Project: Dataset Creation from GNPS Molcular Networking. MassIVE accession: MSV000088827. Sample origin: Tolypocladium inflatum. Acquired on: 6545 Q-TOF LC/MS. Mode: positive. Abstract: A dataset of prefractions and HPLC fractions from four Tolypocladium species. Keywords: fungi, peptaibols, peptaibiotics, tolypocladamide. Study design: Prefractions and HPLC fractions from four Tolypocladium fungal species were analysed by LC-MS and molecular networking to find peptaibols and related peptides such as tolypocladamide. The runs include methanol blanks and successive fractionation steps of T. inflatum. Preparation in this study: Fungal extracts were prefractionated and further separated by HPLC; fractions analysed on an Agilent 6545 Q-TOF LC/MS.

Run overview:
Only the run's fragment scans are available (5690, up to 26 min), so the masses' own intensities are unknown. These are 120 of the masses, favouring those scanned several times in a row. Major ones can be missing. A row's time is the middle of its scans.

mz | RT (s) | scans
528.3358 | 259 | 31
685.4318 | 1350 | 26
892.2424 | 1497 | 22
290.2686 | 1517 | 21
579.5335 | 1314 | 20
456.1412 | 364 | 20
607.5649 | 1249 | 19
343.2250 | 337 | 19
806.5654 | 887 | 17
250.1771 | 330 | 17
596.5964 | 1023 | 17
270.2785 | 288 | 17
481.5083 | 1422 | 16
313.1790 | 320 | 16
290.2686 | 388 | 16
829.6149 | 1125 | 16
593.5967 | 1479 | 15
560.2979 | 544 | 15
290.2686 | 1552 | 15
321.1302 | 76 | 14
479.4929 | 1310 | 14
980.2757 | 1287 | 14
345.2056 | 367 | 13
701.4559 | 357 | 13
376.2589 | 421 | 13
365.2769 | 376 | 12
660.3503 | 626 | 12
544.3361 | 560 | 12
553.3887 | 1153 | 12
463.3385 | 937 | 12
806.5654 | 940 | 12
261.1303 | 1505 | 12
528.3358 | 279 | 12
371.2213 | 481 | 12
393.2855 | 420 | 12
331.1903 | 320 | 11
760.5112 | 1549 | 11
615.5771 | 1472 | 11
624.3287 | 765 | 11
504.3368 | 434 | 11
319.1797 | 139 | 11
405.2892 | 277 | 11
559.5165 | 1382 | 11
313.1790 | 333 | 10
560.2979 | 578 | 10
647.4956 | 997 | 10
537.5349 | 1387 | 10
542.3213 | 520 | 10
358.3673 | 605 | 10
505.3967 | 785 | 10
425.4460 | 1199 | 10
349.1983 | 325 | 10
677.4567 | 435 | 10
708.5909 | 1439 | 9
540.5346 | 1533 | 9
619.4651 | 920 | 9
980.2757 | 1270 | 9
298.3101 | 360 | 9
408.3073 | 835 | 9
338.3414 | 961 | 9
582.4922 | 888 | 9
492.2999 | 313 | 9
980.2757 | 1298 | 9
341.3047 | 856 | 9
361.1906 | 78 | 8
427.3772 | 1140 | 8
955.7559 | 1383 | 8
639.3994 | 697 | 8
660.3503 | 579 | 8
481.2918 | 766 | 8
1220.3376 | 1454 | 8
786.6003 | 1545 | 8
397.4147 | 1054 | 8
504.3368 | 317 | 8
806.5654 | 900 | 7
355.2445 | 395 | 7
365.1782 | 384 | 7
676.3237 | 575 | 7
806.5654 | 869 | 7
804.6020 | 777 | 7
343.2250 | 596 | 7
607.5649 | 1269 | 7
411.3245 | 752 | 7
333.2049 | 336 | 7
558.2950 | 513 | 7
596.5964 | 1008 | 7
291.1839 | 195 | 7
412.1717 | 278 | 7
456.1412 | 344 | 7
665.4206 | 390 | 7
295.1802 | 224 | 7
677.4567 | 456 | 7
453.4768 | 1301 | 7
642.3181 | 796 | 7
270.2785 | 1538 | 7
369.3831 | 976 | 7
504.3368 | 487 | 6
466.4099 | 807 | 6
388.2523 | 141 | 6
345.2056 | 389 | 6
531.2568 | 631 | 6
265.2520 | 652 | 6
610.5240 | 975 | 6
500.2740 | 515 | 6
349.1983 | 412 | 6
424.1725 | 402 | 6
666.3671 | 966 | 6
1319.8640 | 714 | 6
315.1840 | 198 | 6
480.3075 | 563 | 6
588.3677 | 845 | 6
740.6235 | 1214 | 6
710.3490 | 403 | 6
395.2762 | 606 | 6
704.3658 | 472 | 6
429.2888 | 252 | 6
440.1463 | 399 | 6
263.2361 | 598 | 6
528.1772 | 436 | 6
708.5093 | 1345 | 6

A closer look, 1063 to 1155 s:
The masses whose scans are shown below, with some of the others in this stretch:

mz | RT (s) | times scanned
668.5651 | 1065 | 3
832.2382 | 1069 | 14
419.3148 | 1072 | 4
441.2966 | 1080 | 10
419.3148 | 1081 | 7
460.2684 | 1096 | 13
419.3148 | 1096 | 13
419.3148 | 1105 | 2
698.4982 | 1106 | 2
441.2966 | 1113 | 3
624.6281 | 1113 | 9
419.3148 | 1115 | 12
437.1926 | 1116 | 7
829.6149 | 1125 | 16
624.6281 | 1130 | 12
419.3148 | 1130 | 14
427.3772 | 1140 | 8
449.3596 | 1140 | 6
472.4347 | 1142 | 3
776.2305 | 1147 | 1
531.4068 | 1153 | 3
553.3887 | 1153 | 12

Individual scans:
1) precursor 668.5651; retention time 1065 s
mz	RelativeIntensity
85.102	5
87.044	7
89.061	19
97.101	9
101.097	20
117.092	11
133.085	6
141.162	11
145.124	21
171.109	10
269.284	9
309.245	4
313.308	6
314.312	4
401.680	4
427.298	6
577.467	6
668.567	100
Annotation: Ion formula probably C36H78NO9+.

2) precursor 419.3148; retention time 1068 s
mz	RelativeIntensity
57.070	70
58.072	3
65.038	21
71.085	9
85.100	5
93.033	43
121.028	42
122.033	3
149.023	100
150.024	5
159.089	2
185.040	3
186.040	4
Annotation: [M+H]+ of Diisononyl phthalate (C26H42O4); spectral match. CC(C)CCCCCCOC(=O)c1ccccc1C(=O)OCCCCCCC(C)C Regioisomers cannot be ruled out by MS2. Compound class: Benzene and substituted derivatives.
Assigned peaks:
  57.070 C4H9+
  65.038 C5H5+
  71.085 C5H11+
  93.033 C6H5O+
  121.028 C7H5O2+
  149.023 C8H5O3+

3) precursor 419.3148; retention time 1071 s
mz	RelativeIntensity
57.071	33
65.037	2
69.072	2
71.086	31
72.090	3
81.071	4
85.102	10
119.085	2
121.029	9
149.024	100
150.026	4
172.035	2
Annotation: Neutral formula C26H42O4 ([M+H]+); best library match Diisononyl phthalate, SMILES CC(C)CCCCCCOC(=O)c1ccccc1C(=O)OCCCCCCC(C)C. Stereochemistry is not determined. Class: Benzenoids / Benzene and substituted derivatives.
Assigned peaks:
  57.071 C4H9+
  71.086 C5H11+
  85.102 C6H13+
  121.029 C7H5O2+
  149.024 C8H5O3+

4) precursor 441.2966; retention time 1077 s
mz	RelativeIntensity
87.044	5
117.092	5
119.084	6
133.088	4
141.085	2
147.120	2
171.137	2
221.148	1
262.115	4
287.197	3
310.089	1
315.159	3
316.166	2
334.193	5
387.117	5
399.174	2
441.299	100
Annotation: [M+Na]+ of C26H42O4; a weak lead is Diisononyl phthalate, CC(C)CCCCCCOC(=O)c1ccccc1C(=O)OCCCCCCC(C)C or something close to it.

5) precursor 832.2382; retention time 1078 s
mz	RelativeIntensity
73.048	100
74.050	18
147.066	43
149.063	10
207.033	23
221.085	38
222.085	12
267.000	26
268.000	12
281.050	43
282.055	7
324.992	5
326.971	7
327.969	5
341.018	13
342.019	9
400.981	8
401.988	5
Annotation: Likely siloxane background ion. Estimated probability 0.95.

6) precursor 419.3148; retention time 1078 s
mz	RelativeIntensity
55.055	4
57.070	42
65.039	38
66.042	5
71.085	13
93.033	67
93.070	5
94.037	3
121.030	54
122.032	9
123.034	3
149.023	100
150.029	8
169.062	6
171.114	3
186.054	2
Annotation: Diisononyl phthalate, C26H42O4, [M+H]+, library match (level 2). SMILES CC(C)CCCCCCOC(=O)c1ccccc1C(=O)OCCCCCCC(C)C Regioisomers cannot be ruled out by MS2. Belongs to Benzenoids / Benzene and substituted derivatives.
Assigned peaks:
  57.070 C4H9+
  65.039 C5H5+
  71.085 C5H11+
  93.033 C6H5O+
  149.023 C8H5O3+

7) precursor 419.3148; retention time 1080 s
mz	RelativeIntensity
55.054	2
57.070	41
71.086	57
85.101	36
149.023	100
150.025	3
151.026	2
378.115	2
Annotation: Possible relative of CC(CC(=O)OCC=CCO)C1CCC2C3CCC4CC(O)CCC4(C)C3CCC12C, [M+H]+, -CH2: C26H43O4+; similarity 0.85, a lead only. Ranked ion formulas (unconfirmed): C26H43O4+ 0.90. Top candidate: [M+H]+ of C26H42O4. Assuming C26H43O4+: peaks explained: 149.023 C8H5O3+, 85.101 C6H13+, 71.086 C5H11+, 57.070 C4H9+.

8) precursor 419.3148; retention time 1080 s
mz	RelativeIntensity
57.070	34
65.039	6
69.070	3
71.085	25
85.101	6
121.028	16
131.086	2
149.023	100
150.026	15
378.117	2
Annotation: Neutral formula C26H42O4 ([M+H]+); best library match Diisononyl phthalate, SMILES CC(C)CCCCCCOC(=O)c1ccccc1C(=O)OCCCCCCC(C)C. Regioisomers cannot be ruled out by MS2. (Benzenoids / Benzene and substituted derivatives).
Assigned peaks:
  57.070 C4H9+
  65.039 C5H5+
  71.085 C5H11+
  121.028 C7H5O2+
  149.023 C8H5O3+

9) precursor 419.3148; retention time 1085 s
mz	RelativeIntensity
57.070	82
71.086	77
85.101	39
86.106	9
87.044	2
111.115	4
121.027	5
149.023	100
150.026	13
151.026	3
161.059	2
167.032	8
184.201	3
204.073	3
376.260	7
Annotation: Neutral formula C26H42O4 ([M+H]+); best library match Diisononyl phthalate, SMILES CC(C)CCCCCCOC(=O)c1ccccc1C(=O)OCCCCCCC(C)C. The isomer Maxacalcitol (C=C1C(=CC=C2CCCC3(C)C2CCC3C(C)OCCC(C)(C)O)CC(O)CC1O) fits about as well. Class: Benzene and substituted derivatives.
Assigned peaks:
  57.070 C4H9+
  71.086 C5H11+
  85.101 C6H13+
  149.023 C8H5O3+

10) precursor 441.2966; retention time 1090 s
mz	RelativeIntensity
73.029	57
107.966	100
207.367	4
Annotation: Ion formula probably C26H42NaO4+. This scan alone may not settle the call. Some main peaks are unassigned, so the spectrum may be mixed.

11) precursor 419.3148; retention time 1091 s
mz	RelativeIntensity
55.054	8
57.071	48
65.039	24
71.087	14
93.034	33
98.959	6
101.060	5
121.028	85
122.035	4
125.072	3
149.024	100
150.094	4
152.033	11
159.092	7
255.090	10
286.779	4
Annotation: Diisononyl phthalate, C26H42O4, [M+H]+, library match (level 2). SMILES O=C(OCCCCCCC(C)C)c1ccccc1C(=O)OCCCCCCC(C)C A positional isomer or stereoisomer could give the same spectrum. Class: Benzenoids > Benzene and substituted derivatives.
Assigned peaks:
  57.071 C4H9+
  65.039 C5H5+
  71.087 C5H11+
  93.034 C6H5O+
  121.028 C7H5O2+
  149.024 C8H5O3+

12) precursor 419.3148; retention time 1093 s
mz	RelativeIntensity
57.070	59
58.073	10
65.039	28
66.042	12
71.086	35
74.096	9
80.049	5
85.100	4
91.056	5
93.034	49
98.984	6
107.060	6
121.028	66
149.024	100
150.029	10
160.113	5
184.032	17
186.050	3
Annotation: Putatively Diisononyl phthalate (C26H42O4, [M+H]+): CC(C)CCCCCCOC(=O)c1ccccc1C(=O)OCCCCCCC(C)C Stereochemistry is not determined. Class: Benzenoids / Benzene and substituted derivatives.
Assigned peaks:
  57.070 C4H9+
  65.039 C5H5+
  71.086 C5H11+
  93.034 C6H5O+
  121.028 C7H5O2+
  149.024 C8H5O3+

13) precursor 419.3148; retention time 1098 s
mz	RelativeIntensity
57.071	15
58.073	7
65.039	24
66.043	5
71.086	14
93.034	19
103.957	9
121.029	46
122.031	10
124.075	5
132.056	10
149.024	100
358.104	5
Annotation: Neutral formula C26H42O4 ([M+H]+); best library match Diisononyl phthalate, SMILES CC(C)CCCCCCOC(=O)c1ccccc1C(=O)OCCCCCCC(C)C. Isomers are not excluded. Class: Benzenoids / Benzene and substituted derivatives.
Assigned peaks:
  57.071 C4H9+
  65.039 C5H5+
  71.086 C5H11+
  93.034 C6H5O+
  121.029 C7H5O2+
  149.024 C8H5O3+

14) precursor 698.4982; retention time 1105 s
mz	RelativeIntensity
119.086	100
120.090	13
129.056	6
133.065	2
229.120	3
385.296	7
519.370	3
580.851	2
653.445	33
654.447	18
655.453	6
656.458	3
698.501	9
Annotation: Precursor loses C2H7N to 653.445. By mass alone: 119.086 C9H11+.

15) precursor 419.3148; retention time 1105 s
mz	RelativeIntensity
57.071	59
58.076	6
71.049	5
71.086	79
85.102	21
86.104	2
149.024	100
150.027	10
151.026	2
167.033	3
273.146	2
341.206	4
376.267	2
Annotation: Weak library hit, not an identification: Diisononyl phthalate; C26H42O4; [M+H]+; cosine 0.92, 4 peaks. Ranked ion formulas (unconfirmed): C26H43O4+ 0.89. Top candidate: [M+H]+ of C26H42O4. Assuming C26H43O4+: assigned ions: 149.024 C8H5O3+, 85.102 C6H13+, 71.086 C5H11+, 71.049 C4H7O+, 57.071 C4H9+.

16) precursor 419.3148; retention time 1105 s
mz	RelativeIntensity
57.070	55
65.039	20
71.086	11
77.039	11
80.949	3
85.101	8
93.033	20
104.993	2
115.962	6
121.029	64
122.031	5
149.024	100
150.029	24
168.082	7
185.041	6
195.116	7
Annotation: Level 2: Diisononyl phthalate | C26H42O4 | [M+H]+ | CC(C)CCCCCCOC(=O)c1ccccc1C(=O)OCCCCCCC(C)C Isomers are not excluded. (Benzene and substituted derivatives).
Assigned peaks:
  57.070 C4H9+
  65.039 C5H5+
  71.086 C5H11+
  93.033 C6H5O+
  121.029 C7H5O2+
  149.024 C8H5O3+

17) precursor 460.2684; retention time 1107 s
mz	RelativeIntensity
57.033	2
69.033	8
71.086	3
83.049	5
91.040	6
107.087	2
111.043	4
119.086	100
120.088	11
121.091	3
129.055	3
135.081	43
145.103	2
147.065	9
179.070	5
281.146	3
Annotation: Ion formula probably C26H38NO6+. This scan alone may not settle the call. Estimated probability 0.85.
Assigned peaks:
  69.033 C4H5O+
  83.049 C5H7O+
  91.040 C3H7O3+
  119.086 C9H11+
  135.081 C9H11O+
  147.065 C6H11O4+
  179.070 C10H11O3+

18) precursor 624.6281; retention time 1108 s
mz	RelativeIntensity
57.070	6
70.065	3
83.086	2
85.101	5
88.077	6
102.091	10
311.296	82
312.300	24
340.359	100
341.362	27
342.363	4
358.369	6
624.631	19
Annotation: [M+H]+ of C40H81NO3; probably 2-[2-hydroxyethyl(octadecyl)amino]ethyl octadecanoate, CCCCCCCCCCCCCCCCCCN(CCO)CCOC(=O)CCCCCCCCCCCCCCCCC or a near isomer. Estimated probability 0.71. Class: Fatty Acyls.
Assigned peaks:
  57.070 C4H9+
  85.101 C6H13+
  88.077 C4H10NO+
  102.091 C5H12NO+
  311.296 C20H39O2+
  340.359 C22H46NO+
  358.369 C22H48NO2+
  624.631 C40H82NO3+ (precursor)

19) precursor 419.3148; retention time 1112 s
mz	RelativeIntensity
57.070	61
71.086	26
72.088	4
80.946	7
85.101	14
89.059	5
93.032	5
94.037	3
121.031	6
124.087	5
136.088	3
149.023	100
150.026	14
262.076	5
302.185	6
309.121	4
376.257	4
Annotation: Diisononyl phthalate, C26H42O4, [M+H]+, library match (level 2). SMILES C(CCCCCOC(=O)c1ccccc1C(=O)OCCCCCCC(C)C)C(C)C A positional isomer or stereoisomer could give the same spectrum. (Benzene and substituted derivatives).
Assigned peaks:
  57.070 C4H9+
  71.086 C5H11+
  85.101 C6H13+
  149.023 C8H5O3+

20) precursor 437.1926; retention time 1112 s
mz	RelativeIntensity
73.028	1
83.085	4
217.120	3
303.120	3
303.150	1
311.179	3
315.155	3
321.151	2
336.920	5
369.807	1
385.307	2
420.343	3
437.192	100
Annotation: Ion formula probably C24H30NaO6+. This scan alone may not settle the call.

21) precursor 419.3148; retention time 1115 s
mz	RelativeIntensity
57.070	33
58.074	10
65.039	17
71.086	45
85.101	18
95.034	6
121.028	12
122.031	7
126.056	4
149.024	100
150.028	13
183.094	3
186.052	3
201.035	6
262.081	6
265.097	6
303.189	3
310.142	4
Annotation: C26H42O4, [M+H]+: Diisononyl phthalate or an isomer (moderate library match). CC(C)CCCCCCOC(=O)c1ccccc1C(=O)OCCCCCCC(C)C. Compound class: Benzene and substituted derivatives.
Assigned peaks:
  57.070 C4H9+
  65.039 C5H5+
  71.086 C5H11+
  85.101 C6H13+
  121.028 C7H5O2+
  149.024 C8H5O3+

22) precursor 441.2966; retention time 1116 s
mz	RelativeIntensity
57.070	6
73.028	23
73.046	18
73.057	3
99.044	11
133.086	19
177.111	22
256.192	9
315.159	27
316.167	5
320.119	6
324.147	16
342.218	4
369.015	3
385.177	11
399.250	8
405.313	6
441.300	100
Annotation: Ion formula C26H42NaO4+; adduct and structure open. Another ion of the same compound would help confirm this.

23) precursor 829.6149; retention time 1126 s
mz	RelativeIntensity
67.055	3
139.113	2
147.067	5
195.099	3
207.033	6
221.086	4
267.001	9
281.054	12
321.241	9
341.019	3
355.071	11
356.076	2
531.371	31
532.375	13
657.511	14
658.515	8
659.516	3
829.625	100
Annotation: By mass alone: 147.067 C7H7N4+, 139.113 C9H15O+, 67.055 C5H7+.

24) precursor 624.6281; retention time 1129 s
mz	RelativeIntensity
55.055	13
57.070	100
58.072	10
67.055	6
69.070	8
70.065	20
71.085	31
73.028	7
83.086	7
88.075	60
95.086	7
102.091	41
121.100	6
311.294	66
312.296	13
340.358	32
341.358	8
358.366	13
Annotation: Ion formula C40H82NO3+; adduct and structure open. Estimated probability 0.99. Class: Fatty Acyls.
Assigned peaks:
  55.055 C4H7+
  57.070 C4H9+
  67.055 C5H7+
  69.070 C5H9+
  70.065 C4H8N+
  73.028 C3H5O2+
  83.086 C6H11+
  88.075 C4H10NO+
  95.086 C7H11+
  102.091 C5H12NO+
  311.294 C20H39O2+
  340.358 C22H46NO+
Chance of each structure for C40H81NO3 [M+H]+:
  2-[2-hydroxyethyl(octadecyl)amino]ethyl octadecanoate, CCCCCCCCCCCCCCCCCCN(CCO)CCOC(=O)CCCCCCCCCCCCCCCCC (48%)
  not listed (52%)

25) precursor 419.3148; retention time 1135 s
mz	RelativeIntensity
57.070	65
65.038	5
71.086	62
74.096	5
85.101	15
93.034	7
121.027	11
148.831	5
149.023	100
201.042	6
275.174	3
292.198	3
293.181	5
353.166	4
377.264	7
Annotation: Putatively Diisononyl phthalate (C26H42O4, [M+H]+): C(CCCCC(C)C)COC(=O)c1ccccc1C(=O)OCCCCCCC(C)C Regioisomers cannot be ruled out by MS2. (Benzene and substituted derivatives).
Assigned peaks:
  57.070 C4H9+
  71.086 C5H11+
  85.101 C6H13+
  93.034 C6H5O+

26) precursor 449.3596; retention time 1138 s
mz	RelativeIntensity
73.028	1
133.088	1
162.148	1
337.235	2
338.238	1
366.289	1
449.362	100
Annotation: Ion formula C26H50NaO4+; adduct and structure open. Another ion of the same compound would help confirm this.

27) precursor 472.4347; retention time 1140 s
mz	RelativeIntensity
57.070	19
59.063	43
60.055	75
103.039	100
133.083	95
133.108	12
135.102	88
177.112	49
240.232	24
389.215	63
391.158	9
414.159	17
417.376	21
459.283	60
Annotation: Ion formula probably C28H58NO4+. Some main peaks are unassigned, so the spectrum may be mixed.

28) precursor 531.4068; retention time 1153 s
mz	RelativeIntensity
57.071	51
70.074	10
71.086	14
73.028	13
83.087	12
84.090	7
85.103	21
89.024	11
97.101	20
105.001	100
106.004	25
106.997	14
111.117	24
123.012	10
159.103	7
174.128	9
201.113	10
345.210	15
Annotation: C30H59O5S+; most likely C30H58O5S as [M+H]+. No structure assigned. Estimated probability 0.88. Class: Carboxylic acids and derivatives.
Assigned peaks:
  71.086 C5H11+
  73.028 C3H5O2+
  89.024 C3H5O3+
  97.101 C7H13+
  105.001 C3H5O2S+
  106.997 C2H3O5+
  111.117 C8H15+
  123.012 C3H7O3S+
  201.113 C10H17O4+
  345.210 C18H33O4S+ (C12H26O lost)
Chance of each structure for C30H58O5S [M+H]+:
  Didodecyl 3,3'-sulphinylbispropionate, CCCCCCCCCCCCOC(=O)CC[S+]([O-])CCC(=O)OCCCCCCCCCCCC (20%)
  CCCCCCCCCCCCOC(=O)CCSCCC(=O)OCCCCCCC(O)CCCCC (7%)
  not listed (73%)

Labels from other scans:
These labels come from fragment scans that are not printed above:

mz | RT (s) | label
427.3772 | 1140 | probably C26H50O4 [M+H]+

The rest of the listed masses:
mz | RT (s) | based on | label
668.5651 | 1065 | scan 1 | tentatively C36H78NO9+
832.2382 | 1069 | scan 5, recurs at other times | probably a siloxane background ion (perhaps background, or a peak's tail)
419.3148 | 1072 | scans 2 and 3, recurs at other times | putatively Diisononyl phthalate or an isomer, C26H42O4 [M+H]+, usually a lab contaminant (perhaps background, or a peak's tail)
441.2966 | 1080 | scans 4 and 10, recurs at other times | tentatively Diisononyl phthalate or an isomer, C26H42O4 [M+Na]+, usually a lab contaminant (perhaps background, or a peak's tail)
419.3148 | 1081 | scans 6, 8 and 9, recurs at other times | putatively Diisononyl phthalate or an isomer, C26H42O4 [M+H]+, usually a lab contaminant (perhaps background, or a peak's tail)
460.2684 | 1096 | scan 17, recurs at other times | tentatively C26H38NO6+ (perhaps background, or a peak's tail)
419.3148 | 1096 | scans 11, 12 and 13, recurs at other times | putatively Diisononyl phthalate or an isomer, C26H42O4 [M+H]+, usually a lab contaminant (perhaps background, or a peak's tail)
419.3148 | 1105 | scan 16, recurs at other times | putatively Diisononyl phthalate or an isomer, C26H42O4 [M+H]+, usually a lab contaminant (perhaps background, or a peak's tail)
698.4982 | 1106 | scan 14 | no label
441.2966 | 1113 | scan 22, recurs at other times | probably C26H42NaO4+ (perhaps background, or a peak's tail)
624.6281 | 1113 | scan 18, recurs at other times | likely 2-[2-hydroxyethyl(octadecyl)amino]ethyl octadecanoate or an isomer, C40H81NO3 [M+H]+, usually a lab contaminant (perhaps background, or a peak's tail)
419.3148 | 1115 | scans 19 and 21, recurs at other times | putatively Diisononyl phthalate or an isomer, C26H42O4 [M+H]+, usually a lab contaminant (perhaps background, or a peak's tail)
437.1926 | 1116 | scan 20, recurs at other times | tentatively C24H30NaO6+ (perhaps background, or a peak's tail)
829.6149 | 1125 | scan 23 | no label
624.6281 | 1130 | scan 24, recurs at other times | C40H82NO3+ (perhaps background, or a peak's tail)
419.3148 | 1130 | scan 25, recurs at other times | putatively Diisononyl phthalate or an isomer, C26H42O4 [M+H]+, usually a lab contaminant (perhaps background, or a peak's tail)
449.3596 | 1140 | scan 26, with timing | probably [M+Na]+ of the molecule that gives 427.3772 (C26H50O4)
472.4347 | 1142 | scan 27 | tentatively C28H58NO4+ (the spectrum may be mixed)
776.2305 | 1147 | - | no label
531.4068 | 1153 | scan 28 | probably C30H58O5S [M+H]+
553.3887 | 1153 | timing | probably [M+Na]+ of the molecule that gives 531.4068 (C30H58O5S)

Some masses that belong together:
- At 1140 s, 2 masses probably come from one molecule, C26H50O4: 427.3772 [M+H]+ and 449.3596 [M+Na]+.
- At 1153 s, 2 masses probably come from one molecule, C30H58O5S: 531.4068 [M+H]+ and 553.3887 [M+Na]+.